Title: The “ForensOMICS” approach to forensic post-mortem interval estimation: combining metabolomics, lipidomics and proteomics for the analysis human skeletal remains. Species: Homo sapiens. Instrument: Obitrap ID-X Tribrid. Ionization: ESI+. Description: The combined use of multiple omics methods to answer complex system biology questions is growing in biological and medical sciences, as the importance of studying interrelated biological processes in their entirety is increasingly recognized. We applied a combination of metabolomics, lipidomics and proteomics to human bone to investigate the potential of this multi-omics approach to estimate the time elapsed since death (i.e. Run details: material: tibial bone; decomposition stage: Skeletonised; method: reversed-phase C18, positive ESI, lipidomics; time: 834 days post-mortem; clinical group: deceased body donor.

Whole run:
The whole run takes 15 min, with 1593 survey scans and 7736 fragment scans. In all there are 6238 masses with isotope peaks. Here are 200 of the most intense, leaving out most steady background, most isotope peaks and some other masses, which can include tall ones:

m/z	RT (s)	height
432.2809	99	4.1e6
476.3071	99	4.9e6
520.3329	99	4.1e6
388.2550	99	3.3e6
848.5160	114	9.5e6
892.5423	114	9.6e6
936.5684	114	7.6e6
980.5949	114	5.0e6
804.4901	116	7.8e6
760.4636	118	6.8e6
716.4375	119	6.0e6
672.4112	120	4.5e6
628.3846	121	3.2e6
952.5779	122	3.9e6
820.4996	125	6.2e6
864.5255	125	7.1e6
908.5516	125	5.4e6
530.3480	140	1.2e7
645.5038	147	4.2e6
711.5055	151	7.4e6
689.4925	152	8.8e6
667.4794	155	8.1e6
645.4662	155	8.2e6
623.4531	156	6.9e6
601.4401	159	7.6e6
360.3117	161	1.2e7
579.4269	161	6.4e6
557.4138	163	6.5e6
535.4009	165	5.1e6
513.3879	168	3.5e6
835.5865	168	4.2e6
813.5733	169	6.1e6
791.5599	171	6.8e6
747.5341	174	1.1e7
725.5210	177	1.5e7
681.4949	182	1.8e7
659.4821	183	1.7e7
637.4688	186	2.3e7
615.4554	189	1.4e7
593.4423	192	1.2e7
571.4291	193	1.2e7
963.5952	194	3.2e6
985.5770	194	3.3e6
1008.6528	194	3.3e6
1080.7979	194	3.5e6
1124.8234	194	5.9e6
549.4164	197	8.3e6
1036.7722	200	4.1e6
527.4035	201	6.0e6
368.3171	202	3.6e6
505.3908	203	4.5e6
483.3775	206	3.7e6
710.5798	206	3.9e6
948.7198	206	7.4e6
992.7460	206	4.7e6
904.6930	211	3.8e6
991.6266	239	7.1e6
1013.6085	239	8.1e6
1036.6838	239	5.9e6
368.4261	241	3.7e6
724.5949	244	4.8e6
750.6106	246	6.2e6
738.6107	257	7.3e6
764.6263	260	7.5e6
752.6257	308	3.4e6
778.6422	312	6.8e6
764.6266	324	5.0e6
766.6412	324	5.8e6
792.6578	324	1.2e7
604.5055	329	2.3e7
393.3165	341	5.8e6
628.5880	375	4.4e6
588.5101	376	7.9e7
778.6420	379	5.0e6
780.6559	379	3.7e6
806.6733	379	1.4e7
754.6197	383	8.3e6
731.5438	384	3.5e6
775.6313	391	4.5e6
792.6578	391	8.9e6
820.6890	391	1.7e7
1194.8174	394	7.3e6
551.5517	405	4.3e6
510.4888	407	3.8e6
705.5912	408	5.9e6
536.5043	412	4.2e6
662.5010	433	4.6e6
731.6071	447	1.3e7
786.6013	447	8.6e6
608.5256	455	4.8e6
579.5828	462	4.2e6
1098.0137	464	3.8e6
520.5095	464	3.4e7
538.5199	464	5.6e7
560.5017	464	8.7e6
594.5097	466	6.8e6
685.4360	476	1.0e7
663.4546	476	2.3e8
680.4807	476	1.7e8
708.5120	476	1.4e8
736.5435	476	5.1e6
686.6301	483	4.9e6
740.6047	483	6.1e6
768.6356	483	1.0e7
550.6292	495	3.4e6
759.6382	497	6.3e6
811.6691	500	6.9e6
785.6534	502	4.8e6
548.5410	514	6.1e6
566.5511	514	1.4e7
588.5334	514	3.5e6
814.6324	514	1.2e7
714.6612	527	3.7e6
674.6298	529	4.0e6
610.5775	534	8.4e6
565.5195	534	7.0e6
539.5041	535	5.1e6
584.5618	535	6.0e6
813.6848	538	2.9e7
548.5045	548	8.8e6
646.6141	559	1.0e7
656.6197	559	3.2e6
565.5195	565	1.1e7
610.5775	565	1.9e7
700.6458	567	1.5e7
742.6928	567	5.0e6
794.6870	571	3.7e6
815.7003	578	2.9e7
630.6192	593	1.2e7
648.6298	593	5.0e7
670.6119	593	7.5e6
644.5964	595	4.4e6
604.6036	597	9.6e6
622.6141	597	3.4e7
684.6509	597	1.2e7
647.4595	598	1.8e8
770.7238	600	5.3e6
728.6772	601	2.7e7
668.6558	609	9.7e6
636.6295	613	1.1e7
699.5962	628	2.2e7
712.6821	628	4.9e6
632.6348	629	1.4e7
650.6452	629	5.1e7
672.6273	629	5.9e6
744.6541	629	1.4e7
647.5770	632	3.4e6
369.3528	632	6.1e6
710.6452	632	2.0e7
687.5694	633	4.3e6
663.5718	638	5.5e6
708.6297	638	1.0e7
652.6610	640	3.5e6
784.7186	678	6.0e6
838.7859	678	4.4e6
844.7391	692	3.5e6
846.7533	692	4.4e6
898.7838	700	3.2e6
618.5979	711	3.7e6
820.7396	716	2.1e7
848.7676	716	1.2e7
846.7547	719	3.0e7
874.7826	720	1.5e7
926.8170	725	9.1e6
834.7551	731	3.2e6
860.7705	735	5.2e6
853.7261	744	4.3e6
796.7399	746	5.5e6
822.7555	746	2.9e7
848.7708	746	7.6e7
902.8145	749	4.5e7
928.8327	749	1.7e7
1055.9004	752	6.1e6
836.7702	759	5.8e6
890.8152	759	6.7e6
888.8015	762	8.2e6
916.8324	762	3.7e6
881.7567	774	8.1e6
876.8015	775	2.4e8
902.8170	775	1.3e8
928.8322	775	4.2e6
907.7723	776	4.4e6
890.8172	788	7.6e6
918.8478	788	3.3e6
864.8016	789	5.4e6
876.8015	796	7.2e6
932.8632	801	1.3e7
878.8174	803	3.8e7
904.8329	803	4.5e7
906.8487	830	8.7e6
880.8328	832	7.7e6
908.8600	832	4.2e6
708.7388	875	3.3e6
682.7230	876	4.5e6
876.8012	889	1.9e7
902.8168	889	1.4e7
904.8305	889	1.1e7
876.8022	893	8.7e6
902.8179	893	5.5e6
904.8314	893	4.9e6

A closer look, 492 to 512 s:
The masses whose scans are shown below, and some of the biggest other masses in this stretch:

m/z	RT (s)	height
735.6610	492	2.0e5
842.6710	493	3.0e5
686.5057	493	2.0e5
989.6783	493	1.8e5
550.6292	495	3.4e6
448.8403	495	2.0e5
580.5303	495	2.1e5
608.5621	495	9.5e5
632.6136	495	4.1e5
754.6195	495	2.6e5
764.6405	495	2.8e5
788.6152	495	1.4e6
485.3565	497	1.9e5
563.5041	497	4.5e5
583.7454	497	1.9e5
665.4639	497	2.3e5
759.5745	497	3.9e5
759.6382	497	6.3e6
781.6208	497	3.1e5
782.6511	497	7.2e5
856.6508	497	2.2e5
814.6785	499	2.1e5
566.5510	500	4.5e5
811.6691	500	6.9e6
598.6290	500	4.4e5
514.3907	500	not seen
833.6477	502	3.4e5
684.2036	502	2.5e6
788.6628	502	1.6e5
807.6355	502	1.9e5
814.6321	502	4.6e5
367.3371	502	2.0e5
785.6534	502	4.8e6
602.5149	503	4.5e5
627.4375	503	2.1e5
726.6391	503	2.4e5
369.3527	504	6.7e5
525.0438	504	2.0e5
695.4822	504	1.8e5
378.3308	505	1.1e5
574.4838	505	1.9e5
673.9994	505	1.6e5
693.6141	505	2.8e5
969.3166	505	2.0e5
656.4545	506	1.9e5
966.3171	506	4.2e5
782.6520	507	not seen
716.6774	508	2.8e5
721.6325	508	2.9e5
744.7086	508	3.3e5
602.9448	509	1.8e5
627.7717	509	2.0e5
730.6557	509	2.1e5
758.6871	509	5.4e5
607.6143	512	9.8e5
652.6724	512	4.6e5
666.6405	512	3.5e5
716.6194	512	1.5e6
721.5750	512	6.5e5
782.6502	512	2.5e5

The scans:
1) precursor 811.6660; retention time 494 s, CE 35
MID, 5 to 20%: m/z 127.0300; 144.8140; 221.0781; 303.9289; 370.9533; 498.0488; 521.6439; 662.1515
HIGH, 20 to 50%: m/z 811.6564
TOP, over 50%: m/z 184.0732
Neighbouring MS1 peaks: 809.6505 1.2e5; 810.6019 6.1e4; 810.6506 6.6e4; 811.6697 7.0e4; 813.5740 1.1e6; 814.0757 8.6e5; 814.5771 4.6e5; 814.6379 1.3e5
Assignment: SM 42:3;O2, C47H91N2O6P, [M+H]+; sphingomyelin by its class-specific fragments.
Fragment ions:
  m/z 184.0732 C5H15NO4P+

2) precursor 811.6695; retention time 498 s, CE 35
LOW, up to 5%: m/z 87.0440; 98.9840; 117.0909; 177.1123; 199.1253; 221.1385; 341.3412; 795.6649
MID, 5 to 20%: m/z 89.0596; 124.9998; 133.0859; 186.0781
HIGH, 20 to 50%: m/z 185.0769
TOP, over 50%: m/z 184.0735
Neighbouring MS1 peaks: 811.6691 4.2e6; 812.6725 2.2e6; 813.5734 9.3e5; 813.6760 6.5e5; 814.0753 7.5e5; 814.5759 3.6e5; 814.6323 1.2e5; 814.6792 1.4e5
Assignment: Lipid: SM 42:3;O2 (C47H91N2O6P, [M+H]+).
Fragment ions:
  m/z 124.9998 C2H6O4P+
  m/z 184.0735 C5H15NO4P+

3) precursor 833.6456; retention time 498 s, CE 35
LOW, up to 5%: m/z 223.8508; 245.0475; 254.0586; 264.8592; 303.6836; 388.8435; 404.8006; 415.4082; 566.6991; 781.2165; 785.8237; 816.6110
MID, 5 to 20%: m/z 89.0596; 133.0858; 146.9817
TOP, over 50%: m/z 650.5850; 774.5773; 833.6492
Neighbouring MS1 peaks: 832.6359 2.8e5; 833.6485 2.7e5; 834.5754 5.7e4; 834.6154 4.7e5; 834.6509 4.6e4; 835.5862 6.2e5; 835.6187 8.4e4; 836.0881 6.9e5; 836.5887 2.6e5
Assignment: Small ions: 89.0596 C4H9O2+.

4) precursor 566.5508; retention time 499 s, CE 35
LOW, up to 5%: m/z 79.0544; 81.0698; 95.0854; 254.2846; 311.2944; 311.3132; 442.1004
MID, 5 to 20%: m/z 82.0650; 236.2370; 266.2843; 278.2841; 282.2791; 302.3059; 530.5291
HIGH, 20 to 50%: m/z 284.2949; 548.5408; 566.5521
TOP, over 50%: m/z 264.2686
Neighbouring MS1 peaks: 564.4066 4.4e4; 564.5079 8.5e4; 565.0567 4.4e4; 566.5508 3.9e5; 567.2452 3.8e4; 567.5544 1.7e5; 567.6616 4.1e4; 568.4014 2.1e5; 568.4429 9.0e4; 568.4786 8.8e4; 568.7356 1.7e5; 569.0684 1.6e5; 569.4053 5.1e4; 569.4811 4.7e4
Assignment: The fragments point to ceramide: Cer 18:1;O2/18:0, C36H71NO3, [M+H]+.
Fragment ions:
  m/z 82.0650 C5H8N+
  m/z 236.2370 C16H30N+
  m/z 264.2686 C18H34N+
  m/z 266.2843 C18H36N+
  m/z 278.2841 C19H36N+
  m/z 282.2791 C18H36NO+
  m/z 284.2949 C18H38NO+
  m/z 302.3059 C18H40NO2+
  m/z 530.5291 C36H68NO+
  m/z 548.5408 C36H70NO2+
  m/z 566.5521 C36H72NO3+ (precursor)

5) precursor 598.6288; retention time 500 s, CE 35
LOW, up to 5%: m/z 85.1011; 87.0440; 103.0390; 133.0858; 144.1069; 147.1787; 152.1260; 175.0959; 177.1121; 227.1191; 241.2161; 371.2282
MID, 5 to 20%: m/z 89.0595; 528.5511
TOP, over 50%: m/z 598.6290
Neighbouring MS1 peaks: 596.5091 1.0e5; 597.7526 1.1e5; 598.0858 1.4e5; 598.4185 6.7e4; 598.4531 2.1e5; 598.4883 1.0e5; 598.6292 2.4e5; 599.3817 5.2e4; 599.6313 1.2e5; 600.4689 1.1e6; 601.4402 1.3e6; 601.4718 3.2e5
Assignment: Small ions: 103.0390 C4H7O3+, 89.0595 C4H9O2+, 87.0440 C4H7O2+, 85.1011 C6H13+. The spectrum may be mixed.

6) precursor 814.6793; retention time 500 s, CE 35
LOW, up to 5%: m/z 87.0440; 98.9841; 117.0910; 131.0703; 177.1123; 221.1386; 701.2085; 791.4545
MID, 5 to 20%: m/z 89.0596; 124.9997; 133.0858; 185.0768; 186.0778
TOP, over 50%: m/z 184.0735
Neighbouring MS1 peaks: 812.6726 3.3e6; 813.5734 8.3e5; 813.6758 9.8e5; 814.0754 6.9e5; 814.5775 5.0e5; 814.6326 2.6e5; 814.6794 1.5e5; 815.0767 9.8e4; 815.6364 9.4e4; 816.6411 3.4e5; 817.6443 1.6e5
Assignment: Small ions: 89.0596 C4H9O2+. The spectrum may be mixed.

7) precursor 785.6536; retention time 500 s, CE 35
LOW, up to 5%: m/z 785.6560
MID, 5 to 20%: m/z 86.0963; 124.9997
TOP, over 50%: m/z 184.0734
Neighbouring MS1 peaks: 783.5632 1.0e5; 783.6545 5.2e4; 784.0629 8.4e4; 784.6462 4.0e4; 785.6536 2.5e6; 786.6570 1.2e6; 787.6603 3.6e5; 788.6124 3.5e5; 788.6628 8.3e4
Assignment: [M+H]+ of SM 40:2;O2, C45H89N2O6P. Estimated probability 0.97.
Fragment ions:
  m/z 86.0963 C5H12N+
  m/z 124.9997 C2H6O4P+
  m/z 184.0734 C5H15NO4P+
  m/z 785.6560 C45H90N2O6P+ (precursor)

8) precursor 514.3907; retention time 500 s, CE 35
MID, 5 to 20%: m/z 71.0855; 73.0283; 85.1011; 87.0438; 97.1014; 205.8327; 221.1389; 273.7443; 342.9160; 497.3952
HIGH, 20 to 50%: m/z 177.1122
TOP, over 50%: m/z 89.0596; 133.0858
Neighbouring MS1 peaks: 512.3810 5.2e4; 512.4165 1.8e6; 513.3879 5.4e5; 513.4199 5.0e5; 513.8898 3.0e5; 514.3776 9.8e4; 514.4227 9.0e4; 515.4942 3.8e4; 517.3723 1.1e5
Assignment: Small ions: 97.1014 C7H13+, 89.0596 C4H9O2+, 87.0438 C4H7O2+, 85.1011 C6H13+, 73.0283 C3H5O2+, 71.0855 C5H11+.

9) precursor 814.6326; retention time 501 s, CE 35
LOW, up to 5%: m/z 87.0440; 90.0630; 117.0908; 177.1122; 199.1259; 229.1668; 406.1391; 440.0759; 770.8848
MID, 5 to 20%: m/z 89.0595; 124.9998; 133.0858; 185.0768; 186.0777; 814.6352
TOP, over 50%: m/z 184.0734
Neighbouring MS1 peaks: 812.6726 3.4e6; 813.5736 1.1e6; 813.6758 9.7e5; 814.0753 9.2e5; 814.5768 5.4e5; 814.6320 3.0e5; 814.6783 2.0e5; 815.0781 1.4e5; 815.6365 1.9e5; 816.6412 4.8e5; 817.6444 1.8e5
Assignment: Ion C46H89NO8P+, likely [M+H]+ of C46H88NO8P; structure open. Estimated probability 0.97.
Fragment ions:
  m/z 124.9998 C2H6O4P+
  m/z 184.0734 C5H15NO4P+
  m/z 814.6352 C46H89NO8P+ (precursor)

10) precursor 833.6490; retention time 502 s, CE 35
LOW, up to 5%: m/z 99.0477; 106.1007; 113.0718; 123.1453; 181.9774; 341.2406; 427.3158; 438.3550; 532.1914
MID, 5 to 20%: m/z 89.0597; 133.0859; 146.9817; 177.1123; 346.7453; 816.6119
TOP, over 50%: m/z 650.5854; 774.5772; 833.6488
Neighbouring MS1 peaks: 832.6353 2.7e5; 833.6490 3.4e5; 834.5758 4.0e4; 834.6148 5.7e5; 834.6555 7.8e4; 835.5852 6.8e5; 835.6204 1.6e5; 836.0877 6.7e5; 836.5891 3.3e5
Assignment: Ion C47H91N2NaO6P+, likely [M+Na]+ of C47H91N2O6P; structure open. Estimated probability 0.91.
Fragment ions:
  m/z 146.9817 C2H5NaO4P+
  m/z 774.5772 C44H82NNaO6P+
  m/z 833.6488 C47H91N2NaO6P+ (precursor)

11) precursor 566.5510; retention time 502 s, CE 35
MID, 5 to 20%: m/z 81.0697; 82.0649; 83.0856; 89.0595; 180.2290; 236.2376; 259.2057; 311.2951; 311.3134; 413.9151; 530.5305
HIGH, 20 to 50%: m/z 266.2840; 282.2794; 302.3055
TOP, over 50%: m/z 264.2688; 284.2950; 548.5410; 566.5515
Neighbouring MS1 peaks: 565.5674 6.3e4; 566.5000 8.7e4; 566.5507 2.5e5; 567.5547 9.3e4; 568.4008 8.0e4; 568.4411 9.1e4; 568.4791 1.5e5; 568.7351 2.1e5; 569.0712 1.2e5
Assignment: Level 3: Cer 18:1;O2/18:0 | C36H71NO3 | [M+H]+.
Fragment ions:
  m/z 81.0697 C6H9+
  m/z 82.0649 C5H8N+
  m/z 83.0856 C6H11+
  m/z 236.2376 C16H30N+
  m/z 259.2057 C18H27O+
  m/z 264.2688 C18H34N+
  m/z 266.2840 C18H36N+
  m/z 282.2794 C18H36NO+
  m/z 284.2950 C18H38NO+
  m/z 302.3055 C18H40NO2+
  m/z 311.2951 C20H39O2+
  m/z 530.5305 C36H68NO+
  m/z 548.5410 C36H70NO2+
  m/z 566.5515 C36H72NO3+ (precursor)

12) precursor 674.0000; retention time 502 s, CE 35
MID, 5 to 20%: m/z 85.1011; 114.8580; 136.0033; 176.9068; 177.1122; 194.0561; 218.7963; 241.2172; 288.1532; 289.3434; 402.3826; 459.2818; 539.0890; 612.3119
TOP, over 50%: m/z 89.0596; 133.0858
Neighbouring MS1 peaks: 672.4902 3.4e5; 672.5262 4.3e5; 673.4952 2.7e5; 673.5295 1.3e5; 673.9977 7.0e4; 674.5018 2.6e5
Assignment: Small ions: 89.0596 C4H9O2+, 85.1011 C6H13+. The spectrum may be mixed.

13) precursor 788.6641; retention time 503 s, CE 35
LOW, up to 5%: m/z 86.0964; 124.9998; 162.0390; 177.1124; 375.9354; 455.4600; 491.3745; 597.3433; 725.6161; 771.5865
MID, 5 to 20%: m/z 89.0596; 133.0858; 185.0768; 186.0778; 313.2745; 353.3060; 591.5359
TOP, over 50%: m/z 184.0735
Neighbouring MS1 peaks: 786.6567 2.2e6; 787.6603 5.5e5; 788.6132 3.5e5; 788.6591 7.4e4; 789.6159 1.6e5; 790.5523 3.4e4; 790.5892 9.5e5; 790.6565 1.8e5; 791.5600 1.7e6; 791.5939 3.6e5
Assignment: Small ions: 89.0596 C4H9O2+. The spectrum may be mixed.

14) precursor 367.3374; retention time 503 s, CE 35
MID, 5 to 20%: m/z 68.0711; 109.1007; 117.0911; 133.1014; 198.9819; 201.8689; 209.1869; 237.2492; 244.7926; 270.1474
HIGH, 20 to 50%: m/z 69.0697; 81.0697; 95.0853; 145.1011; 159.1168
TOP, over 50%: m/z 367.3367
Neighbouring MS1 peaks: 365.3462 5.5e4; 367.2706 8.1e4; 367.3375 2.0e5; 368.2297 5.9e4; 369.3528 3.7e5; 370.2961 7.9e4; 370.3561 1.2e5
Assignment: [M+H-2H2O]+ of C27H46O2; a weak lead is 4beta-hydroxy-cholesterol (LMST01010014), CC(C)CCCC(C)C1CCC2C3CC=C4C(O)C(O)CCC4(C)C3CCC12C or something close to it. Estimated probability 0.66. Class: Steroids and steroid derivatives. This scan alone may not settle the call.
Fragment ions:
  m/z 69.0697 C5H9+
  m/z 81.0697 C6H9+
  m/z 95.0853 C7H11+
  m/z 109.1007 C8H13+
  m/z 145.1011 C11H13+
  m/z 159.1168 C12H15+
  m/z 367.3367 C27H43+ (precursor)
Candidates for C27H46O2 [M+H-2H2O]+, with the chance of each:
  4beta-hydroxy-cholesterol (LMST01010014), CC(C)CCCC(C)C1CCC2C3CC=C4C(O)C(O)CCC4(C)C3CCC12C: 0.36
  7alpha-Hydroxycholesterol, CC(C)CCCC(C)C1CCC2C3C(O)C=C4CC(O)CCC4(C)C3CCC12C: 0.09
  CC(C)CCCC(C)C1CCC2C3C=CC4(O)CC(O)CCC4(C)C3CCC12C: 0.06
  CC(C)CCCC(C)C1CCC2C3CC(O)C4=CC(O)CCC4(C)C3CCC12C: 0.06
  20S-Hydroxycholesterol, CC(C)CCCC(C)(O)C1CCC2C3CC=C4CC(O)CCC4(C)C3CCC21C: 0.03
  none of these: 0.40

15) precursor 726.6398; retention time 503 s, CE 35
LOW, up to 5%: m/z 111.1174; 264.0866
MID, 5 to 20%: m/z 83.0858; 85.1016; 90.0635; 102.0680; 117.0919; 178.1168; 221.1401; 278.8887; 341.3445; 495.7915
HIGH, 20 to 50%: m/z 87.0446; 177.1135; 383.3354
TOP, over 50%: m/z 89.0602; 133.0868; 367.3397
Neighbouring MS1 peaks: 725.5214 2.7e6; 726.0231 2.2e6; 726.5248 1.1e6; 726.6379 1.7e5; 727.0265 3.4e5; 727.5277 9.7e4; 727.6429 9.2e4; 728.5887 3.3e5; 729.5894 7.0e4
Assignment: Small ions: 89.0602 C4H9O2+, 87.0446 C4H7O2+, 85.1016 C6H13+, 83.0858 C6H11+. The spectrum may be mixed.

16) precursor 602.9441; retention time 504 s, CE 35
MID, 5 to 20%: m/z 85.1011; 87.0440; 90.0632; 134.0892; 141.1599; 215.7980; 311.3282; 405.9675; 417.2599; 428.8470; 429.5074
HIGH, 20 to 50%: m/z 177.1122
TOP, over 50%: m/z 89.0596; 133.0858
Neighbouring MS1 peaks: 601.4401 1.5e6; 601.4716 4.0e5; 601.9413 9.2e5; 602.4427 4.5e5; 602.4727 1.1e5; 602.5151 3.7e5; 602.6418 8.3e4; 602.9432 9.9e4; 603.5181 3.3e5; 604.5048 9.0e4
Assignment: Small ions: 89.0596 C4H9O2+, 87.0440 C4H7O2+, 85.1011 C6H13+. The spectrum may be mixed.

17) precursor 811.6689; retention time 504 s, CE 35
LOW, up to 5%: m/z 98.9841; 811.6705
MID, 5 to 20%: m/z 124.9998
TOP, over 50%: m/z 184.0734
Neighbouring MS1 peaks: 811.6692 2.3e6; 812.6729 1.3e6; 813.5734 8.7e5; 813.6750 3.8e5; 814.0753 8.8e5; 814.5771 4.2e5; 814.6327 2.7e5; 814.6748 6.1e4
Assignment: Ion C47H92N2O6P+, likely [M+H]+ of C47H91N2O6P; structure open. Estimated probability 0.95.
Fragment ions:
  m/z 124.9998 C2H6O4P+
  m/z 184.0734 C5H15NO4P+
  m/z 811.6705 C47H92N2O6P+ (precursor)

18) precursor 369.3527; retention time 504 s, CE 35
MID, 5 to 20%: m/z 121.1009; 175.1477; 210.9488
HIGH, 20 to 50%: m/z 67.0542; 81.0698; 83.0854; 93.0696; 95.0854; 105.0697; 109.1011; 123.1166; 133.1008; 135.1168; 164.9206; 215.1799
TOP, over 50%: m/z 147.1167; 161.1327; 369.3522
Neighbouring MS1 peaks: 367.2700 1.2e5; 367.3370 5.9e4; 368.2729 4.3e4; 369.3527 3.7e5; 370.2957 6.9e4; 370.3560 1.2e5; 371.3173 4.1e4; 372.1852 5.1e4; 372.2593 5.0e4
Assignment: The ion is C27H45+. Estimated probability 1.00. Class: Steroids and steroid derivatives.
Fragment ions:
  m/z 67.0542 C5H7+
  m/z 81.0698 C6H9+
  m/z 83.0854 C6H11+
  m/z 93.0696 C7H9+
  m/z 95.0854 C7H11+
  m/z 105.0697 C8H9+
  m/z 109.1011 C8H13+
  m/z 121.1009 C9H13+
  m/z 123.1166 C9H15+
  m/z 135.1168 C10H15+
  m/z 147.1167 C11H15+
  m/z 161.1327 C12H17+
  m/z 175.1477 C13H19+
  m/z 215.1799 C16H23+
  m/z 369.3522 C27H45+ (precursor)

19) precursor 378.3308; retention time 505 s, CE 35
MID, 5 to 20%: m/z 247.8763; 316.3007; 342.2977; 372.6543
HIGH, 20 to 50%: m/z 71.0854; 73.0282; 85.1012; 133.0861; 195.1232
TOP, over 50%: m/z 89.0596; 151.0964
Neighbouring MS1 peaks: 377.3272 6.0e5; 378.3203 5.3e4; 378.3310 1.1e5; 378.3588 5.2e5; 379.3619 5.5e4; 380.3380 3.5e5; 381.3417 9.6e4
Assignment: Small ions: 151.0964 C6H15O4+, 89.0596 C4H9O2+, 85.1012 C6H13+, 73.0282 C3H5O2+, 71.0854 C5H11+. The spectrum may be mixed.

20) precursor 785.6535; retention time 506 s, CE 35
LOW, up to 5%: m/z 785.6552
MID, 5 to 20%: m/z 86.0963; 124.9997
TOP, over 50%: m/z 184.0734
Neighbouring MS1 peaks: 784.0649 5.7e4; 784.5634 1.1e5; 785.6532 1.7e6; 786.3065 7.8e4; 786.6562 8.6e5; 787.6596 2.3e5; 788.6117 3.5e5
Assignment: [M+H]+ of SM 40:2;O2, C45H89N2O6P. Estimated probability 0.97.
Fragment ions:
  m/z 86.0963 C5H12N+
  m/z 124.9997 C2H6O4P+
  m/z 184.0734 C5H15NO4P+
  m/z 785.6552 C45H90N2O6P+ (precursor)

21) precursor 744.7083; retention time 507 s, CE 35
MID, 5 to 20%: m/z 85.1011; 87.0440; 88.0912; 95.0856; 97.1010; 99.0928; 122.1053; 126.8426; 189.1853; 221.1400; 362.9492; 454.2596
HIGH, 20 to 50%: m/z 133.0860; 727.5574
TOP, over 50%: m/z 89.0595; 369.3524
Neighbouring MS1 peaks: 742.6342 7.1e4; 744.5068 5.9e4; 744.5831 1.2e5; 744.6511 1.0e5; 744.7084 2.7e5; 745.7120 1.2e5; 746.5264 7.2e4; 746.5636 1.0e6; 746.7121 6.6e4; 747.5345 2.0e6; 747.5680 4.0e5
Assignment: Small ions: 97.1010 C7H13+, 95.0856 C7H11+, 89.0595 C4H9O2+, 87.0440 C4H7O2+, 85.1011 C6H13+. The spectrum may be mixed.

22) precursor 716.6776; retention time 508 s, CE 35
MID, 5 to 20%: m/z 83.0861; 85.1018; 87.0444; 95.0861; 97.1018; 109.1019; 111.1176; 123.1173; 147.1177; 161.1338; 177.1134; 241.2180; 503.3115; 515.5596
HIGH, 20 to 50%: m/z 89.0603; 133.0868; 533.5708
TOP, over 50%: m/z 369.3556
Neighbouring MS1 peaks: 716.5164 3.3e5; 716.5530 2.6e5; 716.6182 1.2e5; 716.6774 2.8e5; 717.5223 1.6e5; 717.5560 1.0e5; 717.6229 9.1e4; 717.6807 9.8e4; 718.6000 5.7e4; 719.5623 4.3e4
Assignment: Small ions: 123.1173 C9H15+, 87.0444 C4H7O2+, 83.0861 C6H11+. The spectrum may be mixed.

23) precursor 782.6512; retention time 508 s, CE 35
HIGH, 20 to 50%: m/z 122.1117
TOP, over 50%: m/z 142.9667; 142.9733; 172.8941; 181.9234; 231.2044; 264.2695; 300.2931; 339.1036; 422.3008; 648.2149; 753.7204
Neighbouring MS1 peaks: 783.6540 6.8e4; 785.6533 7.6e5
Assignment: Fragments are those of a hexosylceramide. Mass fits HexCer 18:1;O2/22:1, C46H87NO8, as [M+H]+.

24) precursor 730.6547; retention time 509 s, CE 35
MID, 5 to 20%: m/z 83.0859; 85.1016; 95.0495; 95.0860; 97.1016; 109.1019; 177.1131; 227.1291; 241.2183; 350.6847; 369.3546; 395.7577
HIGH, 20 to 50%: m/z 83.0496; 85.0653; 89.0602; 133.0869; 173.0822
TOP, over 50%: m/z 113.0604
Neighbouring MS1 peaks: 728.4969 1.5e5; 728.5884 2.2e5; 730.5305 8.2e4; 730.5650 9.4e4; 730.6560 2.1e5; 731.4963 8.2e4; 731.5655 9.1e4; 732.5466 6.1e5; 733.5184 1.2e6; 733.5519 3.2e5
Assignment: Small ions: 173.0822 C9H9N4+, 97.1016 C7H13+, 95.0860 C7H11+, 95.0495 C6H7O+, 89.0602 C4H9O2+, 85.1016 C6H13+, 85.0653 C5H9O+, 83.0859 C6H11+, 83.0496 C5H7O+.

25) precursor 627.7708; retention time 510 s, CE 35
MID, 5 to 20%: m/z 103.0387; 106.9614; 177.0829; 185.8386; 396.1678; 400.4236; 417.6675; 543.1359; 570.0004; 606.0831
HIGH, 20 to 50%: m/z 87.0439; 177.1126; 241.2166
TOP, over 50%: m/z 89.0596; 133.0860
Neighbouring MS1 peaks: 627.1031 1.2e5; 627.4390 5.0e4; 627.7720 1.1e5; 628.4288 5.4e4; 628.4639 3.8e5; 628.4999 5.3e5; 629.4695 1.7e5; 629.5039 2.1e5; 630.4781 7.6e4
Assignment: Small ions: 103.0387 C4H7O3+, 89.0596 C4H9O2+, 87.0439 C4H7O2+.

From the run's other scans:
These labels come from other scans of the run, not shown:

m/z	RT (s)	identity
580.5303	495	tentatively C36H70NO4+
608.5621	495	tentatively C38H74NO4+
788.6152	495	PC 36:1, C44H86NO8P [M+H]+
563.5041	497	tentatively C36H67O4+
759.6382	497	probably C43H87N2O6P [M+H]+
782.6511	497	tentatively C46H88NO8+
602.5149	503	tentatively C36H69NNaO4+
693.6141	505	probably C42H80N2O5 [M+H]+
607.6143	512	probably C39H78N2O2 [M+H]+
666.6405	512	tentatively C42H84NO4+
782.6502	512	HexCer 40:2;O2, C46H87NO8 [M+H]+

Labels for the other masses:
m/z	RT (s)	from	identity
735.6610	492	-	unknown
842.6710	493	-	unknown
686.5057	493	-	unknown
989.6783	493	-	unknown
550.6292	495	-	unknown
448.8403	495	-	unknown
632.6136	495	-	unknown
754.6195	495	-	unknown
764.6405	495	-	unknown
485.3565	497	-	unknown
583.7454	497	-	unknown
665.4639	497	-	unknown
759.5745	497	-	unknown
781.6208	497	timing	probably [M+Na]+ of the molecule that gives 759.6382 (C43H87N2O6P)
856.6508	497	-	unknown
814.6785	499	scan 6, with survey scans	probably an isotope peak of 811.6691
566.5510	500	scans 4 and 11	Cer 18:1;O2/18:0, C36H71NO3 [M+H]+
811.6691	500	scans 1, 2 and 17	SM 42:3;O2, C47H91N2O6P [M+H]+
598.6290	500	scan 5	unknown
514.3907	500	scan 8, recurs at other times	unknown (perhaps background, or a peak's tail)
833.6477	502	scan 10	probably C47H91N2O6P [M+Na]+
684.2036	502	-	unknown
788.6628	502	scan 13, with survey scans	probably an isotope peak of 785.6534
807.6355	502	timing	probably [M+Na]+ of the molecule that gives 785.6534 (SM 40:2;O2)
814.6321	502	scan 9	probably C46H88NO8P [M+H]+
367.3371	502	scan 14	tentatively 4beta-hydroxy-cholesterol (LMST01010014) or an isomer, C27H46O2 [M+H-2H2O]+
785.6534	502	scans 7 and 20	SM 40:2;O2, C45H89N2O6P [M+H]+
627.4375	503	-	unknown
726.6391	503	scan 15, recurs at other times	unknown (perhaps background, or a peak's tail)
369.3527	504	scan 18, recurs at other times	C27H45+ (perhaps background, or a peak's tail)
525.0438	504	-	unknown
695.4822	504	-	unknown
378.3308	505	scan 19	unknown
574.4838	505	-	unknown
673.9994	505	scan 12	unknown
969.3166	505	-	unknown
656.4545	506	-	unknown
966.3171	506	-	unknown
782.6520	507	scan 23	HexCer 18:1;O2/22:1, C46H87NO8 [M+H]+ (not in the survey scan, so doubtful)
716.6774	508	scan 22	unknown
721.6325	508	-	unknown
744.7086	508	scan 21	unknown
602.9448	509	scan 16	unknown
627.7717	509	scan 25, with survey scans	probably an isotope peak of 627.4375
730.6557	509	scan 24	unknown
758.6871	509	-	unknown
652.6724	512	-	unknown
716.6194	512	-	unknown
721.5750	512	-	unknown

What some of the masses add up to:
- At 497 s, 2 masses probably come from one molecule, C43H87N2O6P: 759.6382 [M+H]+ and 781.6208 [M+Na]+.
- At 502 s, 2 masses probably come from one molecule, SM 40:2;O2 (C45H89N2O6P): 785.6534 [M+H]+ and 807.6355 [M+Na]+.